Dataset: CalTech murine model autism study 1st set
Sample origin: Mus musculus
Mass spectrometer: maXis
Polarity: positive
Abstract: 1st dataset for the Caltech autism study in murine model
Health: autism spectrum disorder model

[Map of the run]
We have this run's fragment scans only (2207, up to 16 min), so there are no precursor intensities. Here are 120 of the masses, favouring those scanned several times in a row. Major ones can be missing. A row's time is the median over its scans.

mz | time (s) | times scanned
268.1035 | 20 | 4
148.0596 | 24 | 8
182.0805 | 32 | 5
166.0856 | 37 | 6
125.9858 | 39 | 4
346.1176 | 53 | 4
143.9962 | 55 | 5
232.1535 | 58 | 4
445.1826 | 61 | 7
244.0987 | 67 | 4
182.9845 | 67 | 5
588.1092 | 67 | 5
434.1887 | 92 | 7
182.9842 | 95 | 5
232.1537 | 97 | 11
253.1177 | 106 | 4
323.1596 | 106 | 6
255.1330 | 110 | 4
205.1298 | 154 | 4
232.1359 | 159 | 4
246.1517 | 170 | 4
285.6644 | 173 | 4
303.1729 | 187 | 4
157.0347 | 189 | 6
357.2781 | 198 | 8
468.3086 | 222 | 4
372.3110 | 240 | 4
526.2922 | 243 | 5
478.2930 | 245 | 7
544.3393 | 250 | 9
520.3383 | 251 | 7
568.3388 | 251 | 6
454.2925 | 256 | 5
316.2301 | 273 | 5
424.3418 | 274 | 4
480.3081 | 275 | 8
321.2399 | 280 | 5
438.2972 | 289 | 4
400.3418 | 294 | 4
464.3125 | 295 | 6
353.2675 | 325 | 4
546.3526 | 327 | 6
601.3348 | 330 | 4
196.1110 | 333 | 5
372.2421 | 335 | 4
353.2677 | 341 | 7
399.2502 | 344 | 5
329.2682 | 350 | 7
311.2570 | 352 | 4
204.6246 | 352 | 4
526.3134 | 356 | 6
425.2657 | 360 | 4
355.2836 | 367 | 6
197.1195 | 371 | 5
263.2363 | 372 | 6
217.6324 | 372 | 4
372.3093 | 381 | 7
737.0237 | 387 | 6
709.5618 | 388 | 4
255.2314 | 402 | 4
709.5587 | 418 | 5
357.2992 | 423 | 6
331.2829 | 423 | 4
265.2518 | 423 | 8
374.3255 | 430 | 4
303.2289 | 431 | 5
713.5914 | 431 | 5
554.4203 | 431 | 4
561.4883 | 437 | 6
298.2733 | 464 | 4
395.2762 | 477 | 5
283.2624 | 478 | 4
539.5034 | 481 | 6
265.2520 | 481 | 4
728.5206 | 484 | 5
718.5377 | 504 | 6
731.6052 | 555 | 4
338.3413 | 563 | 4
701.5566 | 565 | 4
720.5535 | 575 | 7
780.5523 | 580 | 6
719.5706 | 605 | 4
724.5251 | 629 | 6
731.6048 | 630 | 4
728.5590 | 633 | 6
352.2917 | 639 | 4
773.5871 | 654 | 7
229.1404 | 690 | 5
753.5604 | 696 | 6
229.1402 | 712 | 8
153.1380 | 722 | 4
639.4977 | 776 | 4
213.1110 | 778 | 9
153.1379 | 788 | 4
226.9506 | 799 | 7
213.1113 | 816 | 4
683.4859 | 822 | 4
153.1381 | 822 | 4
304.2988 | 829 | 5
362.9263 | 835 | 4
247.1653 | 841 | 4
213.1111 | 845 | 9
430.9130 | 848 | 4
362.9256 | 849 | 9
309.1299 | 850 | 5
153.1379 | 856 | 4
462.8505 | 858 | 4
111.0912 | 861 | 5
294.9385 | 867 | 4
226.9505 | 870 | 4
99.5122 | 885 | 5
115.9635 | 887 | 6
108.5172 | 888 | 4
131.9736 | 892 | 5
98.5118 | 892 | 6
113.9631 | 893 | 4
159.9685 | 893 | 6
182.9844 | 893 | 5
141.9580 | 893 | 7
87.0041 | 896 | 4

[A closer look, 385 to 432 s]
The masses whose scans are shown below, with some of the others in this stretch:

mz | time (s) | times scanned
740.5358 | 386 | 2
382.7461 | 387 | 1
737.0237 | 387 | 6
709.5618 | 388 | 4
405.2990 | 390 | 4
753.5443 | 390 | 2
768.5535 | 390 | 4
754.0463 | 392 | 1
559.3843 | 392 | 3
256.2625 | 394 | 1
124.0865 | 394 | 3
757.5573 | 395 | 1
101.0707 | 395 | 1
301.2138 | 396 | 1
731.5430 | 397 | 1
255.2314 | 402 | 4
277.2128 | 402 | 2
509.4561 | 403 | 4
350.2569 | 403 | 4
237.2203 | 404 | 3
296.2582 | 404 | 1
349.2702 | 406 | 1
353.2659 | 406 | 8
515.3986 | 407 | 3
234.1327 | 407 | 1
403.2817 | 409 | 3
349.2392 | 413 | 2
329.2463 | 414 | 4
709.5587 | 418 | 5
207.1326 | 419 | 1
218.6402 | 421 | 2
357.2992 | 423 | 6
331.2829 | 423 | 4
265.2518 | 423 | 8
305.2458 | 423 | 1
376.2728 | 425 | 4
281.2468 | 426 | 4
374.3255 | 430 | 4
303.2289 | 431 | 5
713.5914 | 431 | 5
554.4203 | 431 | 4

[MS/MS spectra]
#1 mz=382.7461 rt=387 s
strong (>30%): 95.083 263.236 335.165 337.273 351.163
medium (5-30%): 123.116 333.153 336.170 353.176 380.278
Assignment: By mass alone: 123.116 C9H15+. No formula scored well. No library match.

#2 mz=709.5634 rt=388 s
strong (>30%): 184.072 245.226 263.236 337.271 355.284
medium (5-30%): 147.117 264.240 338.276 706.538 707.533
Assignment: By mass alone: 147.117 C11H15+. No formula scored well. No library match.

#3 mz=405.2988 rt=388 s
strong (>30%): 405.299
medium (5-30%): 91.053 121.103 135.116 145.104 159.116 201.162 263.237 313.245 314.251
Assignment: Fragments: 263.237 C18H31O+, 201.162 C15H21+, 159.116 C12H15+, 135.116 C10H15+, 91.053 C7H7+. Tentative composition C25H41O4+.

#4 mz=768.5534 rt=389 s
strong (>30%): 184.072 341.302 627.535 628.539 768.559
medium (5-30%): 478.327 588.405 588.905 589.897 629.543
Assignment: Neutral losses: C2H8NO4P to 627.535. No formula scored well. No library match.

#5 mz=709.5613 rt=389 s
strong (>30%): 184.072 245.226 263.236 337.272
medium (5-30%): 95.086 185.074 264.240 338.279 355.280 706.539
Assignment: No formula scored well. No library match.

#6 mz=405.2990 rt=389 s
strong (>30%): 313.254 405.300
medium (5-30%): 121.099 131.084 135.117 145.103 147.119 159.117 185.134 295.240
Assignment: Composition C25H41O4+; not identified further. A better scan would help confirm this.

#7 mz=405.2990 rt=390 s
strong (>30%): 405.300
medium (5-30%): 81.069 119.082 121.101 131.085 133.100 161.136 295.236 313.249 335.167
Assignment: Fragment formulas: 313.249 C22H33O+, 133.100 C10H13+, 131.085 C10H11+, 121.101 C9H13+. Tentatively the lipid MG 22:5 (C25H40O4, [M+H]+).

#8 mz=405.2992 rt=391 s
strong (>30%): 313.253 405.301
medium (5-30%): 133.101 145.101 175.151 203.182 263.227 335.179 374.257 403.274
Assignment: Fragment formulas: 313.253 C22H33O+, 145.101 C11H13+. Composition C25H41O4+; not identified further.

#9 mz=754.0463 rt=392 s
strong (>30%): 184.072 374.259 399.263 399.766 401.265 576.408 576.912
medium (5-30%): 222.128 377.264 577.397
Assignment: No formula scored well. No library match.

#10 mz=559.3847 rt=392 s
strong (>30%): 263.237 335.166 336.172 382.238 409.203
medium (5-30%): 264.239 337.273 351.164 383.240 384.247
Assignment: No formula scored well. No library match.

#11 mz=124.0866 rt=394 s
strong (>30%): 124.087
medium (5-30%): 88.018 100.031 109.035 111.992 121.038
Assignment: Tentative composition C6H10N3+.

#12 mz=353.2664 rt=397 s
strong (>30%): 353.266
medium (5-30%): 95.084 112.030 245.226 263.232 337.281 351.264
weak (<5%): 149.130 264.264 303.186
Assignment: Tentative composition C19H38NaO4+. Another ion of the same compound would help confirm this.

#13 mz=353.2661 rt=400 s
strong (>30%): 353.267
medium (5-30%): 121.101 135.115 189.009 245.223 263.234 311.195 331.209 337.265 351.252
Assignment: Tentative composition C21H37O4+. A better scan would help confirm this.

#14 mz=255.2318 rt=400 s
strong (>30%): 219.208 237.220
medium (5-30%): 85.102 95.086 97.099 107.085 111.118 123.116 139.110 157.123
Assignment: Neutral losses: H2O to 237.220. Probably FA 16:1, C16H30O2, as [M+H]+. A better scan would help confirm this.

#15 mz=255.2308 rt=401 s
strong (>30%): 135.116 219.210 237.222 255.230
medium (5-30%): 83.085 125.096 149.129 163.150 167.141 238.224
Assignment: Fragment formulas: 237.222 C16H29O+, 219.210 C16H27+, 135.116 C10H15+. Composition C16H31O2+; not identified further.

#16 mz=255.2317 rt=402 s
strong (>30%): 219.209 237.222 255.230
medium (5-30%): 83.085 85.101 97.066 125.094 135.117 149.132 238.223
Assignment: Neutral losses: H2O to 237.222, 2 H2O to 219.209. Fragment formulas: 237.222 C16H29O+, 219.209 C16H27+, 135.117 C10H15+, 85.101 C6H13+. Probably FA 16:1, C16H30O2, as [M+H]+.

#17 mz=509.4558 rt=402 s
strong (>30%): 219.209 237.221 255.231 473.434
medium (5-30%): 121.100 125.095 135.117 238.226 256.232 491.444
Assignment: Comes out with scan 14, and together they fit one molecule, C16H30O2, as [M+H]+ there and [2M+H]+ here. The ion is then C32H61O4+.

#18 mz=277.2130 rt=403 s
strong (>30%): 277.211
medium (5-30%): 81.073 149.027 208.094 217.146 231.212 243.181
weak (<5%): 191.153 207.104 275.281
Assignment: Comes out with scan 14, and the two masses fit one molecule, C16H30O2, as [M+H]+ there and [M+Na]+ here. The ion is then C16H30NaO2+.

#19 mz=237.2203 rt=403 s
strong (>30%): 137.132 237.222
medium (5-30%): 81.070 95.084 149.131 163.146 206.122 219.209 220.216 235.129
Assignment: Neutral losses: H2O to 219.209. Assigned ions: 219.209 C16H27+, 137.132 C10H17+, 81.070 C6H9+. C16H29O+; most likely C16H28O as [M+H]+. No structure assigned.
Possible structures for C16H28O [M+H]+ (probability): Isobornyl cyclohexanol, CC1C2CC(CC2C2CCCC(O)C2)C1(C)C (0.19); something else (0.81)

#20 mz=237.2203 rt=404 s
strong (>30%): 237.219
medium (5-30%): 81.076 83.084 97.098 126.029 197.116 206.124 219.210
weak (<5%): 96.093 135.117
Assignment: Neutral losses: H2O to 219.210. Assigned ions: 219.210 C16H27+, 135.117 C10H15+. Tentative composition C16H29O+.

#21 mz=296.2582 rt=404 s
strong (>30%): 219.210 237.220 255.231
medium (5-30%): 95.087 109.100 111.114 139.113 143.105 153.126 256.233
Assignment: Composition C18H34NO2+; not identified further. Another ion of the same compound would help confirm this.

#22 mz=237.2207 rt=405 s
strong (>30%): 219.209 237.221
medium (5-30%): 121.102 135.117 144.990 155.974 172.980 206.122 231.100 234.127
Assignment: Neutral losses: H2O to 219.209. Composition C16H29O+; not identified further.

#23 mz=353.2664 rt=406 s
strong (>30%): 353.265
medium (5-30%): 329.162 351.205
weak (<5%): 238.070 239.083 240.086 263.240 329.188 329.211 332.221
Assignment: Tentative composition C21H37O4+. A better scan would help confirm this.

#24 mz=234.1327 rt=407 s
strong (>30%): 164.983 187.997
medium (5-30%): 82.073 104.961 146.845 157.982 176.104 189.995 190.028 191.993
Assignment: No formula scored well. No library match.

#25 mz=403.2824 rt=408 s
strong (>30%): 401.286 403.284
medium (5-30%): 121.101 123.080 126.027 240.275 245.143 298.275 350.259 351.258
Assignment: By mass alone: 121.101 C9H13+. No formula scored well. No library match.

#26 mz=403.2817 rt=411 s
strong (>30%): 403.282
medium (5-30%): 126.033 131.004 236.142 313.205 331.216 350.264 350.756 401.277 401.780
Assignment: No formula scored well. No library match.

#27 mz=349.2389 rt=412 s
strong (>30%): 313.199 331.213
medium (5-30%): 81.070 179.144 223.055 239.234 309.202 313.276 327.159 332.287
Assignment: By mass alone: 81.070 C6H9+. No formula scored well. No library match.

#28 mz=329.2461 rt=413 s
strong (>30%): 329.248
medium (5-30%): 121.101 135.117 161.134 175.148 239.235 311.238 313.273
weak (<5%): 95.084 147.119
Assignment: Composition C22H33O2+; not identified further. A better scan would help confirm this.

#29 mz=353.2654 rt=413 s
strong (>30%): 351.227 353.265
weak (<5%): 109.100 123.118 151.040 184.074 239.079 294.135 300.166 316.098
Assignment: Tentative composition C21H37O4+. A better scan would help confirm this.

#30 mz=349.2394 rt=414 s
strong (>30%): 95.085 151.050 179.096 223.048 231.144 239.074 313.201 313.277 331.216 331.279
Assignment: By mass alone: 95.085 C7H11+. No formula scored well. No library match.

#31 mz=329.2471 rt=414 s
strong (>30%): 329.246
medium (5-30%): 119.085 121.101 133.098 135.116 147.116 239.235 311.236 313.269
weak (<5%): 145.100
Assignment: Neutral losses: H2O to 311.236. Peaks explained: 311.236 C22H31O+, 147.116 C11H15+, 145.100 C11H13+, 135.116 C10H15+, 121.101 C9H13+, 119.085 C9H11+. Composition C22H33O2+; not identified further.

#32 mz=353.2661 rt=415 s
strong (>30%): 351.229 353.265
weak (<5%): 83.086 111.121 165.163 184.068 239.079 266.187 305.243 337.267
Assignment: Tentative composition C21H37O4+. A better scan would help confirm this.

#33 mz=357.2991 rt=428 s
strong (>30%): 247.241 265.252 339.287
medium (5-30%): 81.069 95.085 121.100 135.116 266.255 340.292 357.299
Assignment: Losses: H2O (water) to 339.287. C21H40O4, seen as [M+H]+: MG 18:1. The chain is known only by its carbons and double bonds.

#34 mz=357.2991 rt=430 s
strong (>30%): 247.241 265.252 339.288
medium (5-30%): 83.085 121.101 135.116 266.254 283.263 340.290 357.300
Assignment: Fragments: 339.288 C21H39O3+, 265.252 C18H33O+, 247.241 C18H31+, 121.101 C9H13+. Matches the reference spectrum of MG 18:1: C21H40O4, ion [M+H]+. Belongs to monoacylglycerol.

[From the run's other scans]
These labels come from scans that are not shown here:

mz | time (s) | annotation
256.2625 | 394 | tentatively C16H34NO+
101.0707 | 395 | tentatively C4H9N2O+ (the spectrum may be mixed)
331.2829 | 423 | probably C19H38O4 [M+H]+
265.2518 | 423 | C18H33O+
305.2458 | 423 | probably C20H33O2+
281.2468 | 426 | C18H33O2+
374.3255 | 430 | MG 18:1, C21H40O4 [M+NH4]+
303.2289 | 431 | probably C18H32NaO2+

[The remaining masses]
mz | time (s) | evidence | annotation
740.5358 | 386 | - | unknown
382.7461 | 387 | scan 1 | unknown
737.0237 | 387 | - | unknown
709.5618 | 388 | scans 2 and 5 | unknown
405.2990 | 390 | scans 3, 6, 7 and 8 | tentatively MG 22:5, C25H40O4 [M+H]+
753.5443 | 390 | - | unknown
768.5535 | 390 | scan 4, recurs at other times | unknown (perhaps background, or a peak's tail)
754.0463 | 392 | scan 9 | unknown
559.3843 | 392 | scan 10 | unknown
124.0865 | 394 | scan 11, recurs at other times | tentatively C6H10N3+ (perhaps background, or a peak's tail)
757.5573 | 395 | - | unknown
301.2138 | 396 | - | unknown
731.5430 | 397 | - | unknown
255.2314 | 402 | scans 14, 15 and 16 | likely FA 16:1, C16H30O2 [M+H]+
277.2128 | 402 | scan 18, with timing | probably [M+Na]+ of the molecule that gives 255.2314 (likely FA 16:1)
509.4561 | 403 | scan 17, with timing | probably [2M+H]+ of the molecule that gives 255.2314 (likely FA 16:1)
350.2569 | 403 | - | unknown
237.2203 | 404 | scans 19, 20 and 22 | probably C16H28O [M+H]+
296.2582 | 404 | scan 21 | probably C18H34NO2+
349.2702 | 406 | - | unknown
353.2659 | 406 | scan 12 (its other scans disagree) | tentatively C19H38NaO4+
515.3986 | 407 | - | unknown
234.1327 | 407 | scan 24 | unknown
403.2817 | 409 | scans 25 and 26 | unknown
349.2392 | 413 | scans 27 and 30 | unknown
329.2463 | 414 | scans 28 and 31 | probably C22H33O2+
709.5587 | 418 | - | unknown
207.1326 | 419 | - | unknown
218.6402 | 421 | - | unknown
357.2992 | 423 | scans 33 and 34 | putatively MG 18:1, C21H40O4 [M+H]+
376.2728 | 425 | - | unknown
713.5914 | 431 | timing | probably [2M+H]+ of the molecule that gives 374.3255 (MG 18:1)
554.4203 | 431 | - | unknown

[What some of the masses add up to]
- At 402 s, 3 masses probably come from one molecule, likely FA 16:1 (C16H30O2): 255.2314 [M+H]+, 277.2128 [M+Na]+ and 509.4561 [2M+H]+.
- At 430 s, 2 masses probably come from one molecule, MG 18:1 (C21H40O4): 374.3255 [M+NH4]+ and 713.5914 [2M+H]+.